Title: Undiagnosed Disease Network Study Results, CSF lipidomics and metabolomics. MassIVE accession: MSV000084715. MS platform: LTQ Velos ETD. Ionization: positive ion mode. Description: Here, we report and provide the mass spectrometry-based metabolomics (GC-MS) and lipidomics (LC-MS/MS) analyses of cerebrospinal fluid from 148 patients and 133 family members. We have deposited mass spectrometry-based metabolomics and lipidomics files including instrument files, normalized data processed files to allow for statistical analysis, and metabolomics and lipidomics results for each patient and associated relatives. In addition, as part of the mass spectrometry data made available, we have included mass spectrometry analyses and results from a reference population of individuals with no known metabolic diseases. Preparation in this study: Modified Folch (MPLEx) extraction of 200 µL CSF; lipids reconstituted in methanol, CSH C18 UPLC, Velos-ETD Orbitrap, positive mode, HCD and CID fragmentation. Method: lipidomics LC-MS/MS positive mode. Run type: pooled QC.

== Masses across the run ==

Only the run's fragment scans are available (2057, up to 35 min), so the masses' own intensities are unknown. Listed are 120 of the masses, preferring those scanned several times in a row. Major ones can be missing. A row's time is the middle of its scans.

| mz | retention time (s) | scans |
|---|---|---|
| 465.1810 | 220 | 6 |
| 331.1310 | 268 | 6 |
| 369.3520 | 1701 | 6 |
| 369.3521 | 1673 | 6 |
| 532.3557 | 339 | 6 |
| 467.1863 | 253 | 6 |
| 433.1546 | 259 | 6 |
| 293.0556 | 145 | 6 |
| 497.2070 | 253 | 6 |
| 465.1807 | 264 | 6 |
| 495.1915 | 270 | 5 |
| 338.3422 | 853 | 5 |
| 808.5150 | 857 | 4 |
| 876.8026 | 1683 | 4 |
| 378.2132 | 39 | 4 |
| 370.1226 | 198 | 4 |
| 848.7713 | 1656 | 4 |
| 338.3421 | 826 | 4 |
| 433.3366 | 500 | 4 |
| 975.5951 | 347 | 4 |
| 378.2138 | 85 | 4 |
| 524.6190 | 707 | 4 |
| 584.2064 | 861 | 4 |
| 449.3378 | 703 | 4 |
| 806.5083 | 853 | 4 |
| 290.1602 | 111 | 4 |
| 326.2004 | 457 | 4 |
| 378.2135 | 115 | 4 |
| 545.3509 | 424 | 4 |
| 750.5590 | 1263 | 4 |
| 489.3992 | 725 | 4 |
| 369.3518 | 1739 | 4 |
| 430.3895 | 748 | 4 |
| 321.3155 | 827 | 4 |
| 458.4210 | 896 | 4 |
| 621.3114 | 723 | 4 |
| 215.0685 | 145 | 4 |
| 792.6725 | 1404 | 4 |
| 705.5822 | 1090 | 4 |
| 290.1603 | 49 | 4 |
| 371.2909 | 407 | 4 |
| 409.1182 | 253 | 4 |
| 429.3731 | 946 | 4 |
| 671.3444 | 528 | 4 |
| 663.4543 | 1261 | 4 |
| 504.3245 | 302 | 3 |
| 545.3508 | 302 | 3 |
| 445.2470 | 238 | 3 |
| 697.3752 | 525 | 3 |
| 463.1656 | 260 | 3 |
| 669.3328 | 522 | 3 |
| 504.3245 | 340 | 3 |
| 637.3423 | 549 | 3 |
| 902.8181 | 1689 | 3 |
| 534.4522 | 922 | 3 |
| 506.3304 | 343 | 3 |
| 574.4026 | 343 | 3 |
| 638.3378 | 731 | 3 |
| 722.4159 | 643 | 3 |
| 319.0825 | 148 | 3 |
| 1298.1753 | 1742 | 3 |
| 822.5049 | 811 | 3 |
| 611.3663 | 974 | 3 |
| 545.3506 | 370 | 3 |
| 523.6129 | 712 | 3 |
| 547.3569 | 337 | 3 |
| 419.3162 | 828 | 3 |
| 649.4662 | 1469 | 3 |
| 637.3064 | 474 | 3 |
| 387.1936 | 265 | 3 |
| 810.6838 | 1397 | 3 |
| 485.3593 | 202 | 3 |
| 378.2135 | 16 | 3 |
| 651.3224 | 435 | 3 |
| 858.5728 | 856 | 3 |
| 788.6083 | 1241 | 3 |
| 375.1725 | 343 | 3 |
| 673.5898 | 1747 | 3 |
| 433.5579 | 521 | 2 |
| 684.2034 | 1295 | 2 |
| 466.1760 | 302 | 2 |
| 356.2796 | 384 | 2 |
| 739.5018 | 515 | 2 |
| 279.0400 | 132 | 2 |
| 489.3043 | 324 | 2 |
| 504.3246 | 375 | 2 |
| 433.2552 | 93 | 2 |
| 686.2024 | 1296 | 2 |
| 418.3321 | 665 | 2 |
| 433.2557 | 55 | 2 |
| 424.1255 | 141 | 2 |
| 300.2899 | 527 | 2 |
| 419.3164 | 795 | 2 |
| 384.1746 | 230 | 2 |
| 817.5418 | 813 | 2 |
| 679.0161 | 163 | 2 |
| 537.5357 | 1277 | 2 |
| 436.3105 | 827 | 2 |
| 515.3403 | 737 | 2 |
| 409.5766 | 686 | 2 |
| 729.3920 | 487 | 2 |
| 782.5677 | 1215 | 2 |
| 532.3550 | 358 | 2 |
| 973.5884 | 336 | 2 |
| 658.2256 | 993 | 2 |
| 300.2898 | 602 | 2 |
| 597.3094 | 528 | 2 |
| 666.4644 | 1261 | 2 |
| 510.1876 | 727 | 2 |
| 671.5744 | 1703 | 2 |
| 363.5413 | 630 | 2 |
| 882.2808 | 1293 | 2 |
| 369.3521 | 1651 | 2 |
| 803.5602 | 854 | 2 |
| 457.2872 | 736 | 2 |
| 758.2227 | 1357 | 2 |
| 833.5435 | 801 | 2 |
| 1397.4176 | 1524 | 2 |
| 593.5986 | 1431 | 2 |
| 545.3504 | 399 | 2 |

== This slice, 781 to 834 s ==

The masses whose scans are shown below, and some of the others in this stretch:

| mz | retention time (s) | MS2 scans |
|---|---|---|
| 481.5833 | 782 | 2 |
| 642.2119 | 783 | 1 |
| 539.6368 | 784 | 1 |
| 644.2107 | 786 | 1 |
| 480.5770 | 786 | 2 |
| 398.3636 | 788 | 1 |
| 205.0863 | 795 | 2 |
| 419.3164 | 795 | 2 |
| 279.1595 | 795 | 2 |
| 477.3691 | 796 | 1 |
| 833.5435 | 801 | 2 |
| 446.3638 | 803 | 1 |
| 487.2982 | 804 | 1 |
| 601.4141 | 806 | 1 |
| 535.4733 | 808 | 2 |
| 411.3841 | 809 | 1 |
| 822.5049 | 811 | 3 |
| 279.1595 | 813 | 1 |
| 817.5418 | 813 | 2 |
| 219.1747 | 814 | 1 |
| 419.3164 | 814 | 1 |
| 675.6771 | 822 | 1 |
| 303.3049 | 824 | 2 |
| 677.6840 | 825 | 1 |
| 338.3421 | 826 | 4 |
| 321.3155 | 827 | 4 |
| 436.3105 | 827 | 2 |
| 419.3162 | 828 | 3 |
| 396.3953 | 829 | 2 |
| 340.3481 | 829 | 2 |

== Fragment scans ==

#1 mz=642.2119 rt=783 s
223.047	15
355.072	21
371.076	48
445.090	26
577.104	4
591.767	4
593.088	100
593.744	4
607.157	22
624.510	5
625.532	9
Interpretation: Likely siloxane background ion. A better scan would help confirm this.

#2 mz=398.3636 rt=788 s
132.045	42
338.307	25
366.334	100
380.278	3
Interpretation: Ion formula probably C24H48NO3+.

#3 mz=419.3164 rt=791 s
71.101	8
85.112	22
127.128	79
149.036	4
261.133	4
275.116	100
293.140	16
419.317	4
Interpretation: The ion is C26H43O4+. A better scan would help confirm this. Some main peaks are unassigned, so the spectrum may be mixed.

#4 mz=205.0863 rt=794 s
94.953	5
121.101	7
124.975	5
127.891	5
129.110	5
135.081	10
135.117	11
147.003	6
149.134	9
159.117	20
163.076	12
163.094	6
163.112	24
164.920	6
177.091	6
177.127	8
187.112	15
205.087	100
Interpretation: Neutral losses: CO to 177.091, C2H2O to 163.076. Ion formula probably C12H13O3+. A better scan would help confirm this.

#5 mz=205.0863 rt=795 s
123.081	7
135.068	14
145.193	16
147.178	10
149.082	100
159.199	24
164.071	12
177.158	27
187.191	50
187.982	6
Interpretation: The ion is C12H13O3+. A better scan would help confirm this. Some main peaks are unassigned, so the spectrum may be mixed.

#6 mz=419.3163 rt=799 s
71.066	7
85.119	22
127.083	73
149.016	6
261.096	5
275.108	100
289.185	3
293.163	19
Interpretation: The ion is C26H43O4+. A better scan would help confirm this. Some main peaks are unassigned, so the spectrum may be mixed.

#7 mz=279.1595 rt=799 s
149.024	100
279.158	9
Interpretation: Tentatively Dibutyl phthalate, CCCCOC(=O)c1ccccc1C(=O)OCCCC or a related isomer (C16H22O4, [M+H]+). Likely class: Benzene and substituted derivatives.

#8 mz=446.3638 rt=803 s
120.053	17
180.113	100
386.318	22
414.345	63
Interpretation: The ion is C28H48NO3+. A better scan would help confirm this.

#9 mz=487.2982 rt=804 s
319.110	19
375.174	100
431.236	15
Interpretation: Neutral losses: C4H8 to 431.236. [M+H]+ of C29H43O4P; best candidate, uncertain: CC(C)(C)c1cc2c(c(C(C)(C)C)c1)OP(=O)(O)Oc1c(cc(C(C)(C)C)cc1C(C)(C)C)C2.
Candidates for C29H43O4P [M+H]+, with the chance of each: CC(C)(C)c1cc2c(c(C(C)(C)C)c1)OP(=O)(O)Oc1c(cc(C(C)(C)C)cc1C(C)(C)C)C2: 0.54 | CC(C)(C)c1ccc2c(C(C)(C)C)c1Cc1c(C(C)(C)C)ccc(c1C(C)(C)C)OP(=O)(O)O2: 0.04 | COP1(=O)Oc2c(cc(C(C)(C)C)cc2C(C)(C)C)-c2cc(C(C)(C)C)cc(C(C)(C)C)c2O1: 0.04 | CC(C)(C)c1cc2c(c(C(C)(C)C)c1)Cc1c(cc(C(C)(C)C)cc1C(C)(C)C)OP(=O)(O)O2: 0.04 | something else: 0.34

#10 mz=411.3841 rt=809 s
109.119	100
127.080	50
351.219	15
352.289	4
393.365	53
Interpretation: Ion formula probably C26H51O3+. A better scan would help confirm this. Some main peaks are unassigned, so the spectrum may be mixed.

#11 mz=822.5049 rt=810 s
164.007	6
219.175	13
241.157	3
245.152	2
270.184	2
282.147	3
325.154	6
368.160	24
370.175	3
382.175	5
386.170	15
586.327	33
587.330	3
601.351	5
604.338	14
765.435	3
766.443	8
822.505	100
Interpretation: Neutral losses: C4H8 to 766.443. C48H69N3NaO7+; most likely C48H69N3O7 as [M+Na]+. No structure assigned.
Candidates for C48H69N3O7 [M+Na]+, with the chance of each: CC(C)(C)c1cc(Cn2c(=O)n(Cc3cc(C(C)(C)C)c(O)c(C(C)(C)C)c3)c(=O)n(Cc3cc(C(C)(C)C)c(O)c(C(C)(C)CO)c3)c2=O)cc(C(C)(C)C)c1O (in silico): 0.07 | CC(C)(C)c1cc(Cn2c(=O)n(Cc3cc(C(C)(C)C)c(O)c(C(C)(C)C)c3)c(=O)n(C(O)c3cc(C(C)(C)C)c(O)c(C(C)(C)C)c3)c2=O)cc(C(C)(C)C)c1O (in silico): 0.04 | CC(C)(C)c1cc(Cn2c(=O)n(Cc3cc(C(C)(C)C)c(O)c(C(C)(C)C)c3)c(=O)n(Cc3cc(C(C)(C)C)c(O)c(C(C)(C)C)c3O)c2=O)cc(C(C)(C)C)c1O (in silico): 0.04 | something else: 0.85

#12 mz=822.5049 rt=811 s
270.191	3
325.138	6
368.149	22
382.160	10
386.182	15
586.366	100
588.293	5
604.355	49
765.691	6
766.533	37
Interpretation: C48H69N3NaO7+; most likely C48H69N3O7 as [M+Na]+. No structure assigned. A better scan would help confirm this.
Candidates for C48H69N3O7 [M+Na]+, with the chance of each: CC(C)(C)c1cc(Cn2c(=O)n(Cc3cc(C(C)(C)C)c(O)c(C(C)(C)C)c3)c(=O)n(Cc3cc(C(C)(C)C)c(O)c(C(C)(C)CO)c3)c2=O)cc(C(C)(C)C)c1O (in silico): 0.05 | CC(C)(C)c1cc(Cn2c(=O)n(Cc3cc(C(C)(C)C)c(O)c(C(C)(C)C)c3)c(=O)n(C(O)c3cc(C(C)(C)C)c(O)c(C(C)(C)C)c3)c2=O)cc(C(C)(C)C)c1O (in silico): 0.03 | CC(C)(C)c1cc(Cn2c(=O)n(Cc3cc(C(C)(C)C)c(O)c(C(C)(C)C)c3)c(=O)n(Cc3cc(C(C)(C)C)c(O)c(C(C)(C)C)c3O)c2=O)cc(C(C)(C)C)c1O (in silico): 0.03 | something else: 0.89

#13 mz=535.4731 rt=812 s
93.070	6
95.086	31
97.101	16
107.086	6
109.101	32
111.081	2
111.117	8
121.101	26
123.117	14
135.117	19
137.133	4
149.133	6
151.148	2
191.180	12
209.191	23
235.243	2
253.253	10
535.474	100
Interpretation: The ion is C34H63O4+. Likely class: Glycerolipids.

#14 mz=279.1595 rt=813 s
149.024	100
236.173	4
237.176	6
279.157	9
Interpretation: Tentatively Dibutyl phthalate, CCCCOC(=O)c1ccccc1C(=O)OCCCC or a related isomer (C16H22O4, [M+H]+).

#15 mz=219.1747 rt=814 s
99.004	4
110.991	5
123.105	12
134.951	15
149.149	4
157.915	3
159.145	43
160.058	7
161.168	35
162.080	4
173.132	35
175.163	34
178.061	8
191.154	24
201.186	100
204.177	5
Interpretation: Neutral losses: C2H6O to 173.132. Fragments with one fitting formula: 173.132 C13H17+. No formula scored well. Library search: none.

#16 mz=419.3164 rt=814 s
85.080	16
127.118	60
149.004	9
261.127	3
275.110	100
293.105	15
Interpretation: The ion is C26H43O4+. A better scan would help confirm this. Some main peaks are unassigned, so the spectrum may be mixed.

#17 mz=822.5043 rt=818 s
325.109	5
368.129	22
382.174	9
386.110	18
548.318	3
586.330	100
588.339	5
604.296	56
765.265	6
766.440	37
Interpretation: C48H69N3NaO7+; most likely C48H69N3O7 as [M+Na]+. No structure assigned. A better scan would help confirm this.
Candidates for C48H69N3O7 [M+Na]+, with the chance of each: CC(C)(C)c1cc(Cn2c(=O)n(Cc3cc(C(C)(C)C)c(O)c(C(C)(C)C)c3)c(=O)n(Cc3cc(C(C)(C)C)c(O)c(C(C)(C)CO)c3)c2=O)cc(C(C)(C)C)c1O (in silico): 0.05 | CC(C)(C)c1cc(Cn2c(=O)n(Cc3cc(C(C)(C)C)c(O)c(C(C)(C)C)c3)c(=O)n(C(O)c3cc(C(C)(C)C)c(O)c(C(C)(C)C)c3)c2=O)cc(C(C)(C)C)c1O (in silico): 0.03 | CC(C)(C)c1cc(Cn2c(=O)n(Cc3cc(C(C)(C)C)c(O)c(C(C)(C)C)c3)c(=O)n(Cc3cc(C(C)(C)C)c(O)c(C(C)(C)C)c3O)c2=O)cc(C(C)(C)C)c1O (in silico): 0.03 | something else: 0.89

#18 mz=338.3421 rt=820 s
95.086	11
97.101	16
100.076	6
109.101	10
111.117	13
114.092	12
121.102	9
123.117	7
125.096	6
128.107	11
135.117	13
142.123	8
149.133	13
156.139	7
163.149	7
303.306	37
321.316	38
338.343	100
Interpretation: FA 22:1 amide, C22H43NO, [M+H]+ (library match). Double-bond position and branching are not determined.

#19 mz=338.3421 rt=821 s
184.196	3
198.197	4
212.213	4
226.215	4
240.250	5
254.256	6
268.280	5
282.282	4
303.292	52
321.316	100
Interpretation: The ion is C22H44NO+.

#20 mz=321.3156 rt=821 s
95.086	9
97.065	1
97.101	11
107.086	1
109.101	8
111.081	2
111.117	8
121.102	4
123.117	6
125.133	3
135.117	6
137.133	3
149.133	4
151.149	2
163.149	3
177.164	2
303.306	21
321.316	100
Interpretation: Elutes with scan 18, and together they fit one molecule, C22H43NO, as [M+H]+ there and [M+H-NH3]+ here. So this ion is probably C22H41O+.

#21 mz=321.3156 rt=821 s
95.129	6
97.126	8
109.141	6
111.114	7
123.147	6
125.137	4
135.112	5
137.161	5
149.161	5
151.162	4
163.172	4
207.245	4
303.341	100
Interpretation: Comes out with scan 18, and together they fit one molecule, C22H43NO, as [M+H]+ there and [M+H-NH3]+ here. The ion is then C22H41O+.

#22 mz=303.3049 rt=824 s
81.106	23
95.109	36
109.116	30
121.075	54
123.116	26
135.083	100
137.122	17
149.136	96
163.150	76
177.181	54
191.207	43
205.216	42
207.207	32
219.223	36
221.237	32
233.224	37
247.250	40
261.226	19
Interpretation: The ion is C22H39+. A better scan would help confirm this. Some main peaks are unassigned, so the spectrum may be mixed.

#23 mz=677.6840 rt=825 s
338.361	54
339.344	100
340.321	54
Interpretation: Ion formula probably C44H87N2O2+. The selected precursor is its M+2 isotope peak.

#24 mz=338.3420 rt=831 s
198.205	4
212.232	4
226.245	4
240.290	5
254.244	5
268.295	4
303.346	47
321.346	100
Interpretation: The ion is C22H44NO+. A better scan would help confirm this. Some main peaks are unassigned, so the spectrum may be mixed.

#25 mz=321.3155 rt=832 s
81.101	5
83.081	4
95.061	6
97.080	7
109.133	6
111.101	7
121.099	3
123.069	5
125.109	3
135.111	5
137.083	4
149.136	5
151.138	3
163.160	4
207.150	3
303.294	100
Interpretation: Appears at about the same time as scan 18, and the two masses fit one molecule, C22H43NO, as [M+H]+ there and [M+H-NH3]+ here. So this ion is probably C22H41O+.

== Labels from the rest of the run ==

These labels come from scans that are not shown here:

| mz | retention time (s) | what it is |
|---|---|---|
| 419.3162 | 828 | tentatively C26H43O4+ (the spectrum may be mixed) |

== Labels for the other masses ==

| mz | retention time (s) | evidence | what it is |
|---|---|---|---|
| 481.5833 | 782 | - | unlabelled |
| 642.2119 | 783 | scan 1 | probably a siloxane background ion |
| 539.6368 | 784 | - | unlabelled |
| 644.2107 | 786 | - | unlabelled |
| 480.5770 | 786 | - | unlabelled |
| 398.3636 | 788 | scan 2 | tentatively C24H48NO3+ |
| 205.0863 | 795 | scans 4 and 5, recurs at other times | tentatively C12H13O3+ (perhaps background, or a peak's tail) |
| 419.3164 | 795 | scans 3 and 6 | probably C26H43O4+ (the spectrum may be mixed) |
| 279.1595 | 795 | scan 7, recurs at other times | tentatively Dibutyl phthalate or an isomer, C16H22O4 [M+H]+, usually a lab contaminant (perhaps background, or a peak's tail) |
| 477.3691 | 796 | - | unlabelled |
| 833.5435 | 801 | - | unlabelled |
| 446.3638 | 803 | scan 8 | probably C28H48NO3+ |
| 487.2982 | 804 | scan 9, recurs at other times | tentatively CC(C)(C)c1cc2c(c(C(C)(C)C)c1)OP(=O)(O)Oc1c(cc(C(C)(C)C)cc1C(C)(C)C)C2, C29H43O4P [M+H]+, usually a lab contaminant (perhaps background, or a peak's tail) |
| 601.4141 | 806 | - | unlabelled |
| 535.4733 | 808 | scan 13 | C34H63O4+ |
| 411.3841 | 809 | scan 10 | tentatively C26H51O3+ (the spectrum may be mixed) |
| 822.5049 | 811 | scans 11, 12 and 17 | probably C48H69N3O7 [M+Na]+ |
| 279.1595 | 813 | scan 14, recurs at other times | tentatively Dibutyl phthalate or an isomer, C16H22O4 [M+H]+, usually a lab contaminant (perhaps background, or a peak's tail) |
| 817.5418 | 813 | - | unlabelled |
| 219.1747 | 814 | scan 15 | unlabelled |
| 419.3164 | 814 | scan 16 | probably C26H43O4+ (the spectrum may be mixed) |
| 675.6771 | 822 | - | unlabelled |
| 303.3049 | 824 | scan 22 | probably C22H39+ (the spectrum may be mixed) |
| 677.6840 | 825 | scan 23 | perhaps an isotope peak of C44H87N2O2+ |
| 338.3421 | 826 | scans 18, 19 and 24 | putatively FA 22:1 amide, C22H43NO [M+H]+, usually a lab contaminant |
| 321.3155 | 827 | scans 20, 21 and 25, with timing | probably [M+H-NH3]+ of the molecule that gives 338.3421 (putatively FA 22:1 amide), usually a lab contaminant |
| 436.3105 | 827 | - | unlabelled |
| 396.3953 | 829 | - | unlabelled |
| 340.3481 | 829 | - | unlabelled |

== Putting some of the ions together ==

- At 826 s, 2 masses probably come from one molecule, putatively FA 22:1 amide (C22H43NO), usually a lab contaminant: 338.3421 [M+H]+ and 321.3155 [M+H-NH3]+.